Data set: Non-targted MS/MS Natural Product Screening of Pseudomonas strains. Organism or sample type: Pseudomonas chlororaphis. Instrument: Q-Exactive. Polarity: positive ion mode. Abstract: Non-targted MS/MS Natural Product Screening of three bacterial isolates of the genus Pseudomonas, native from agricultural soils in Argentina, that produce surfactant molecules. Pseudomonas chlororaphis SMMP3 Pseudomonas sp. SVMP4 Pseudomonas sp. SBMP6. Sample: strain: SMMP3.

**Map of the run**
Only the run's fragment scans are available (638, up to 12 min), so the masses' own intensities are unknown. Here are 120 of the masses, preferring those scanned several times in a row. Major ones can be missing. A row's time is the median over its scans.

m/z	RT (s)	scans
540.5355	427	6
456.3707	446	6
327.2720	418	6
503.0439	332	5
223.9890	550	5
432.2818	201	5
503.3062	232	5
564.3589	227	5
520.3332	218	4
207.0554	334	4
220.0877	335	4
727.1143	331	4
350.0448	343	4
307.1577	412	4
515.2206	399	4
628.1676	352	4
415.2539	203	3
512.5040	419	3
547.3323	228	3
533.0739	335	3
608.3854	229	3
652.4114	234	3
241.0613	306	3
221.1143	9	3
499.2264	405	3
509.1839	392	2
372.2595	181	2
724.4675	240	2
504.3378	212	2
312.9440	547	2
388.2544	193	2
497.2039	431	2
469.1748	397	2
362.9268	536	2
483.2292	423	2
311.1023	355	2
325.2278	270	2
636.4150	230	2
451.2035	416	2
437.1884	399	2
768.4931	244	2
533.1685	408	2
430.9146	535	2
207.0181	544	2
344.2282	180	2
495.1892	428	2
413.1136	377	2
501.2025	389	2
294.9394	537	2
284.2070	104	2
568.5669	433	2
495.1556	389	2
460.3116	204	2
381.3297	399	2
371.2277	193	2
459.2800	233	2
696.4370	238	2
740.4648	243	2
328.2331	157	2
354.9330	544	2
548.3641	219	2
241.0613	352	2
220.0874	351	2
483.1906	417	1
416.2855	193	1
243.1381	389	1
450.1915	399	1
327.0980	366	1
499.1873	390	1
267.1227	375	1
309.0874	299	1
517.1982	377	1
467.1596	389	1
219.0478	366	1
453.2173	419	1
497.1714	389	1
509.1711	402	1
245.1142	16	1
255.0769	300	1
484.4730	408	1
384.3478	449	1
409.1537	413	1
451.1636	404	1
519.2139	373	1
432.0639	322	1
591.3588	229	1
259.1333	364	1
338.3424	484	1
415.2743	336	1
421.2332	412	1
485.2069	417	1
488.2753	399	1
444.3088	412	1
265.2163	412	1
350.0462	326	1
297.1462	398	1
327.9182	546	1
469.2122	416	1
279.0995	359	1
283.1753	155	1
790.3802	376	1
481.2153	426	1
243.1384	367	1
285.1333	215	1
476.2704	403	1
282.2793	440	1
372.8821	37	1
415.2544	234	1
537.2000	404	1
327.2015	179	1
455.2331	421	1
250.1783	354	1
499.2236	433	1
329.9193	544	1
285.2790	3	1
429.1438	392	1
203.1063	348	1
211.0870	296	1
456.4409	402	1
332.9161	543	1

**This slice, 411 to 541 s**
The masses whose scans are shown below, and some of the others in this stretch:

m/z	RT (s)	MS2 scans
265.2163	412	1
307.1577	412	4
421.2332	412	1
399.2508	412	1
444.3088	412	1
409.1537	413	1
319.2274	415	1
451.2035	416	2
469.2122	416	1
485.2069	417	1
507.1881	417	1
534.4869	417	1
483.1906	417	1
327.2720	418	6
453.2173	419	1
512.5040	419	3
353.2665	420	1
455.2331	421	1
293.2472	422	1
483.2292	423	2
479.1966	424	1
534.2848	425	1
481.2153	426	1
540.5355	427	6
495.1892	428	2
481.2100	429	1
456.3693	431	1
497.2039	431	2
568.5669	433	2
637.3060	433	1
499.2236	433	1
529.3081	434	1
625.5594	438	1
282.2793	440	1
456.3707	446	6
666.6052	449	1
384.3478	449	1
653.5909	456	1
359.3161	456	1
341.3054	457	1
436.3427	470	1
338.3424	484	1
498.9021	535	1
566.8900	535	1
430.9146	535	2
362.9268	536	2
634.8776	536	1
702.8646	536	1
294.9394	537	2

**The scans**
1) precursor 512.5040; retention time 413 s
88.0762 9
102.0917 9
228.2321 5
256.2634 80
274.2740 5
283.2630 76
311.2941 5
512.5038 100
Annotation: Ion formula C32H66NO3+; adduct and structure open.
Fragment ions: 512.5038 = C32H66NO3+ precursor | 274.2740 = C16H36NO2+ | 256.2634 = C16H34NO+ | 228.2321 = C14H30NO+ | 102.0917 = C5H12NO+ | 88.0762 = C4H10NO+

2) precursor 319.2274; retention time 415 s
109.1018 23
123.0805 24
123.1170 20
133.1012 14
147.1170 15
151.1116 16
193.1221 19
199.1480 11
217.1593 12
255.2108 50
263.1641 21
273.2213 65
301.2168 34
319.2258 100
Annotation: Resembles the [M+H-H2O]+ spectrum of 7-hydroxy-1,4a-dimethyl-9-oxo-7-propan-2-yl-2,3,4,4b,5,6,10,10a-octahydrophenanthrene-1-carboxylic acid (CC(C)C1(O)C=C2C(=O)CC3C(C)(C(=O)O)CCCC3(C)C2CC1, m/z 317.2111); the precursor differs by +H2. Ion formula C20H31O3+. The link is tentative.
Fragment ions: 319.2258 = C20H31O3+ precursor | 301.2168 = C20H29O2+ (loss of H2O) | 273.2213 = C19H29O+ (loss of CH2O2) | 263.1641 = C16H23O3+ (loss of C4H8) | 255.2108 = C19H27+ (loss of CH2O2 + H2O) | 217.1593 = C15H21O+ | 199.1480 = C15H19+ | 151.1116 = C10H15O+ | 147.1170 = C11H15+ | 133.1012 = C10H13+ | 123.1170 = C9H15+ | 109.1018 = C8H13+

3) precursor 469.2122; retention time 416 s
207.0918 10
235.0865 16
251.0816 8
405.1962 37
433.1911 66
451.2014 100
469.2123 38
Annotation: Ion formula C29H29N2O4+; adduct and structure open.
Fragment ions: 469.2123 = C29H29N2O4+ precursor | 433.1911 = C29H25N2O2+ (loss of 2 H2O) | 405.1962 = C28H25N2O+ (loss of CH2O2 + H2O) | 251.0816 = C15H11N2O2+ | 235.0865 = C15H11N2O+ | 207.0918 = C14H11N2+

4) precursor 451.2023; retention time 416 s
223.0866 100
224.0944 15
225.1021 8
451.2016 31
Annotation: Ion formula C29H27N2O3+; adduct and structure open. This ion alone may not settle the call.
Fragment ions: 451.2016 = C29H27N2O3+ precursor | 225.1021 = C14H13N2O+ | 224.0944 = C14H12N2O+• | 223.0866 = C14H11N2O+

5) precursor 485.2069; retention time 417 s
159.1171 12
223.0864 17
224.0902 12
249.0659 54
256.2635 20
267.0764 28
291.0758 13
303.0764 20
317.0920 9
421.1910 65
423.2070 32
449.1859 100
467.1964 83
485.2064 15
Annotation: Ion C29H29N2O5+, likely [M+H]+ of C29H28N2O5; structure open.
Fragment ions: 485.2064 = C29H29N2O5+ precursor | 467.1964 = C29H27N2O4+ (loss of H2O) | 449.1859 = C29H25N2O3+ (loss of 2 H2O) | 423.2070 = C28H27N2O2+ (loss of CH2O3) | 421.1910 = C28H25N2O2+ (loss of CH2O2 + H2O) | 317.0920 = C19H13N2O3+ | 303.0764 = C18H11N2O3+ | 267.0764 = C15H11N2O3+ | 249.0659 = C15H9N2O2+ | 223.0864 = C14H11N2O+ | 159.1171 = C12H15+

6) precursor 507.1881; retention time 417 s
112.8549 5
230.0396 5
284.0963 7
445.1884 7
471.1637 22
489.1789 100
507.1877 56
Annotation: Appears at about the same time as scan 5, and the two masses fit one molecule, C29H28N2O5, as [M+H]+ there and [M+Na]+ here. Going by this scan only: Tentative formulas, best first: C24H29F2N4O4S+, score 0.08. Neutral losses: H2O to 489.1789.

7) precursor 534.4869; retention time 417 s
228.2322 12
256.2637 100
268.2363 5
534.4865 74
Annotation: Ion formula C32H65NNaO3+; adduct and structure open. This ion alone may not settle the call.
Fragment ions: 534.4865 = C32H65NNaO3+ precursor | 256.2637 = C16H34NO+ | 228.2322 = C14H30NO+

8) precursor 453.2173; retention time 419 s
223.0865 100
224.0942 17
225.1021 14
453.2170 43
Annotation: Tentative formulas, best first: C21H33N4O5S+, score 0.10.

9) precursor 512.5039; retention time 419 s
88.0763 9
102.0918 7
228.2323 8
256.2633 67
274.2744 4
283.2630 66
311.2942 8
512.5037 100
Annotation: Ion formula C32H66NO3+; adduct and structure open.

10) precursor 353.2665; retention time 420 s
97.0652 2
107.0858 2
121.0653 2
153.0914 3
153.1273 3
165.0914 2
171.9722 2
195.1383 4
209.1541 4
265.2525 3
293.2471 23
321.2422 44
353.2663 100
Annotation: Tentative formulas, best first: C19H38NaO4+, score 0.18. Neutral losses: CH4O to 321.2422, C2H4O2 to 293.2471.

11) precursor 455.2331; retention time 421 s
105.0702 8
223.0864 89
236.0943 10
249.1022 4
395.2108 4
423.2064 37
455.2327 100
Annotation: Ion formula probably C29H31N2O3+.
Fragment ions: 455.2327 = C29H31N2O3+ precursor | 249.1022 = C16H13N2O+ | 236.0943 = C15H12N2O+• | 223.0864 = C14H11N2O+ | 105.0702 = C8H9+

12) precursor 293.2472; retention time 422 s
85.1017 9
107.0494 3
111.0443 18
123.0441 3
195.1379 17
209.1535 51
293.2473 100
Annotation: Ion C19H33O2+, likely [M+H]+ of C19H32O2; structure open. Class: Phenols.
Fragment ions: 293.2473 = C19H33O2+ precursor | 209.1535 = C13H21O2+ (loss of C6H12) | 195.1379 = C12H19O2+ (loss of C7H14) | 123.0441 = C7H7O2+ | 111.0443 = C6H7O2+ | 107.0494 = C7H7O+ | 85.1017 = C6H13+

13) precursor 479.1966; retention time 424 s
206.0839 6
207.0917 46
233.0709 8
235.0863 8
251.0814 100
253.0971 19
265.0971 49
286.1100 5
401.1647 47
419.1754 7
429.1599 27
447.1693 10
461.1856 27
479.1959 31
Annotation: Tentative formulas, best first: C22H31N4O6S+, score 0.45.

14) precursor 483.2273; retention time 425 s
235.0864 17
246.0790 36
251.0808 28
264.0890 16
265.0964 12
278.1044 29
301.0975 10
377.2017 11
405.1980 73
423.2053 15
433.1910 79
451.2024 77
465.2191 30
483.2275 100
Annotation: Tentative formulas, best first: C22H35N4O6S+, score 0.23. Neutral losses: H2O to 465.2191, CH4O to 451.2024.

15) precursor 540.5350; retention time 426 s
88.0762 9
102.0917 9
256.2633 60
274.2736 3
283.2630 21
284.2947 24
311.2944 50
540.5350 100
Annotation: Ion formula C34H70NO3+; adduct and structure open.
Fragment ions: 540.5350 = C34H70NO3+ precursor | 311.2944 = C20H39O2+ | 284.2947 = C18H38NO+ | 283.2630 = C18H35O2+ | 102.0917 = C5H12NO+ | 88.0762 = C4H10NO+

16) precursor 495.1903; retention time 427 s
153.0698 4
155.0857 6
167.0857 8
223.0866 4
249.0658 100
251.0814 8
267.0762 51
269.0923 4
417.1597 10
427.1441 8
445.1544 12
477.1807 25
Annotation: Tentative formulas, best first: C22H31N4O7S+, score 0.13. Neutral losses: H2O to 477.1807.

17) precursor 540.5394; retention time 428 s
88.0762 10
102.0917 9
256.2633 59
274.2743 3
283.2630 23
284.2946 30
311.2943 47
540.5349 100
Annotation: No confident match or formula.

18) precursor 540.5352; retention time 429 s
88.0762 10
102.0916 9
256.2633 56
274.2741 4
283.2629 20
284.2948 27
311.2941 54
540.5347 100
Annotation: Ion formula C34H70NO3+; adduct and structure open.

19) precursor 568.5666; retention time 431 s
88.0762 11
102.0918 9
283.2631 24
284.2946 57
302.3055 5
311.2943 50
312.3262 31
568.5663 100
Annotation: Ion formula C36H74NO3+; adduct and structure open. Class: Fatty Acyls.
Fragment ions: 568.5663 = C36H74NO3+ precursor | 312.3262 = C20H42NO+ | 311.2943 = C20H39O2+ | 302.3055 = C18H40NO2+ | 283.2631 = C18H35O2+

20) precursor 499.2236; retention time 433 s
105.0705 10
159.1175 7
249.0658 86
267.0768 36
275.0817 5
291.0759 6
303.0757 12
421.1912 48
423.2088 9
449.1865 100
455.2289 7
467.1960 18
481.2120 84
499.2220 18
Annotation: Tentative formulas, best first: C21H41O9P2+, score 0.62. The first would be C21H40O9P2 as [M+H]+. If C21H41O9P2+: assigned ions: 481.2120 C21H39O8P2+, 467.1960 C20H37O8P2+, 449.1865 C20H35O7P2+, 423.2088 C19H37O6P2+, 421.1912 C19H35O6P2+, 303.0757 C9H21O7P2+, 291.0759 C8H21O7P2+, 275.0817 C8H21O6P2+, 267.0768 C6H21O7P2+, 249.0658 C6H19O6P2+, 159.1175 C12H15+, 105.0705 C8H9+.

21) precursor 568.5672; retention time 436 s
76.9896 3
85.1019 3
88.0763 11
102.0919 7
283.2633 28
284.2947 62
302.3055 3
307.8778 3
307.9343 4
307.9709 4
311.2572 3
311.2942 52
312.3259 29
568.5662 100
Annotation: Ion formula C36H74NO3+; adduct and structure open. Class: Fatty Acyls.
Fragment ions: 568.5662 = C36H74NO3+ precursor | 302.3055 = C18H40NO2+ | 284.2947 = C18H38NO+ | 283.2633 = C18H35O2+ | 85.1019 = C6H13+

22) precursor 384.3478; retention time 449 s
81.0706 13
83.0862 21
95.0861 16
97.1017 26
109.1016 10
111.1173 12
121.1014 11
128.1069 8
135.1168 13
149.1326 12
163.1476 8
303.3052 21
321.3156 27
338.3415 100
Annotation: Ion formula C23H46NO3+; adduct and structure open.
Fragment ions: 321.3156 = C22H41O+ (loss of CH5NO2) | 303.3052 = C22H39+ | 149.1326 = C11H17+ | 135.1168 = C10H15+ | 128.1069 = C7H14NO+ | 121.1014 = C9H13+ | 111.1173 = C8H15+ | 109.1016 = C8H13+ | 97.1017 = C7H13+ | 95.0861 = C7H11+ | 83.0862 = C6H11+ | 81.0706 = C6H9+

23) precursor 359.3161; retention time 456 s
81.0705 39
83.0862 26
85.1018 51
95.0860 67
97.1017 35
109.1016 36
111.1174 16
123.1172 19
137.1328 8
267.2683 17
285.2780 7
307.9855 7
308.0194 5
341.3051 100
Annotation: Tentative: MG 18:0 (C21H42O4, [M+H]+). Belongs to monoacylglycerol.
Fragment ions: 341.3051 = C21H41O3+ (loss of H2O) | 267.2683 = C18H35O+ (loss of C3H8O3) | 137.1328 = C10H17+ | 123.1172 = C9H15+ | 111.1174 = C8H15+ | 109.1016 = C8H13+ | 97.1017 = C7H13+ | 95.0860 = C7H11+ | 85.1018 = C6H13+ | 83.0862 = C6H11+ | 81.0705 = C6H9+

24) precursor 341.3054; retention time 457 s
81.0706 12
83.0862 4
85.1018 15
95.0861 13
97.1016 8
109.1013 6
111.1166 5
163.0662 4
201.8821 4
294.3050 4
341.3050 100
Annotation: Appears at about the same time as scan 23, and the two masses fit one molecule, C21H42O4, as [M+H]+ there and [M+H-H2O]+ here. That would make the ion C21H41O3+.
Fragment ions: 341.3050 = C21H41O3+ precursor | 111.1166 = C8H15+ | 109.1013 = C8H13+ | 97.1016 = C7H13+ | 95.0861 = C7H11+ | 85.1018 = C6H13+ | 83.0862 = C6H11+ | 81.0706 = C6H9+

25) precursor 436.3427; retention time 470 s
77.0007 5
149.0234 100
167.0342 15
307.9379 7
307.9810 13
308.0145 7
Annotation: Ion formula C26H46NO4+; adduct and structure open. Class: Benzene and substituted derivatives.
Structure candidates for C26H42O4 [M+NH4]+, most likely first: 10% Dinonyl phthalate, CCCCCCCCCOC(=O)c1ccccc1C(=O)OCCCCCCCCC | 7% 2-octadecoxycarbonylbenzoic acid, CCCCCCCCCCCCCCCCCCOC(=O)c1ccccc1C(=O)O | 4% bis(2-ethylheptyl) benzene-1,2-dicarboxylate, CCCCCC(CC)COC(=O)c1ccccc1C(=O)OCC(CC)CCCCC | 4% Octyl decyl phthalate, CCCCCCCCCCOC(=O)c1ccccc1C(=O)OCCCCCCCC | 4% 2-(16-methylheptadecan-7-yloxycarbonyl)benzoic acid, CCCCCCC(CCCCCCCCC(C)C)OC(=O)c1ccccc1C(=O)O | 71% none of these
Fragment ions: 167.0342 = C8H7O4+ | 149.0234 = C8H5O3+

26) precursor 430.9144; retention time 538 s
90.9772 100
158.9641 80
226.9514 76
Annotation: Likely salt cluster ion.

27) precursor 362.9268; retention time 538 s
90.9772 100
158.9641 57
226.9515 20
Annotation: Likely salt cluster ion.

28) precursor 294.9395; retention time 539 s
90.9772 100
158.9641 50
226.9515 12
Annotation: Likely salt cluster ion.

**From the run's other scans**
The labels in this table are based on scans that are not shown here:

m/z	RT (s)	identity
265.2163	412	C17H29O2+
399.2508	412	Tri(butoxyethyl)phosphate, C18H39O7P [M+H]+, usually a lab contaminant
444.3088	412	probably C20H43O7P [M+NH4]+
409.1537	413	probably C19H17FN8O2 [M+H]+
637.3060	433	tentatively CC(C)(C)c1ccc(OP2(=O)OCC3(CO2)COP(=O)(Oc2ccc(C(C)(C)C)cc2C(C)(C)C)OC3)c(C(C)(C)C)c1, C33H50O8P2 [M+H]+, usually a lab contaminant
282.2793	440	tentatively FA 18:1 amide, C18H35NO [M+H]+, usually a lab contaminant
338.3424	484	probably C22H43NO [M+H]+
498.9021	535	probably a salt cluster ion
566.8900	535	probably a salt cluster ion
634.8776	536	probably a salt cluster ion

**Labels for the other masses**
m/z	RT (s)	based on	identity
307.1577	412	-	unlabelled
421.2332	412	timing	probably [M+Na]+ of the molecule that gives 399.2508 (Tri(butoxyethyl)phosphate), usually a lab contaminant
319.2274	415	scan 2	C20H31O3+
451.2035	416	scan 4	probably C29H27N2O3+
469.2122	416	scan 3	C29H29N2O4+
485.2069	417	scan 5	probably C29H28N2O5 [M+H]+
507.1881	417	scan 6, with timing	probably [M+Na]+ of the molecule that gives 485.2069 (C29H28N2O5)
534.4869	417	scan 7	probably C32H65NNaO3+
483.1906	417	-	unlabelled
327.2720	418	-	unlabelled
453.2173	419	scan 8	unlabelled
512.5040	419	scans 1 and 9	C32H66NO3+
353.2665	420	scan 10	unlabelled
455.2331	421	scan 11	tentatively C29H31N2O3+
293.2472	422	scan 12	probably C19H32O2 [M+H]+
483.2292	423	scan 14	unlabelled
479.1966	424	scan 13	unlabelled
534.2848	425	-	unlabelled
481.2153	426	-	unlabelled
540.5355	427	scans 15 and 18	C34H70NO3+
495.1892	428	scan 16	unlabelled
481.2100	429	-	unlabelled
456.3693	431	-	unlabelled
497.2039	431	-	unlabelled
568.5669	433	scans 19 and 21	C36H74NO3+
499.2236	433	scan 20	unlabelled
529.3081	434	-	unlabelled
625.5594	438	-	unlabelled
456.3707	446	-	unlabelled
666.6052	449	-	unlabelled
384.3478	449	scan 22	C23H46NO3+
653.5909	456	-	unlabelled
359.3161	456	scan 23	tentatively MG 18:0 or an isomer, C21H42O4 [M+H]+
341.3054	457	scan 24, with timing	probably [M+H-H2O]+ of the molecule that gives 359.3161 (tentatively MG 18:0 or an isomer)
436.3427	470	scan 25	C26H46NO4+
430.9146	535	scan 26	probably a salt cluster ion
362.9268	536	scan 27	probably a salt cluster ion
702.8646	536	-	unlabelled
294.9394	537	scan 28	probably a salt cluster ion

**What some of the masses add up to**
- At 412 s, 2 masses probably come from one molecule, Tri(butoxyethyl)phosphate (C18H39O7P), usually a lab contaminant: 399.2508 [M+H]+ and 421.2332 [M+Na]+.
- At 417 s, 2 masses probably come from one molecule, C29H28N2O5: 485.2069 [M+H]+ and 507.1881 [M+Na]+.
- At 456 s, 2 masses probably come from one molecule, tentatively MG 18:0 or an isomer (C21H42O4): 359.3161 [M+H]+ and 341.3054 [M+H-H2O]+.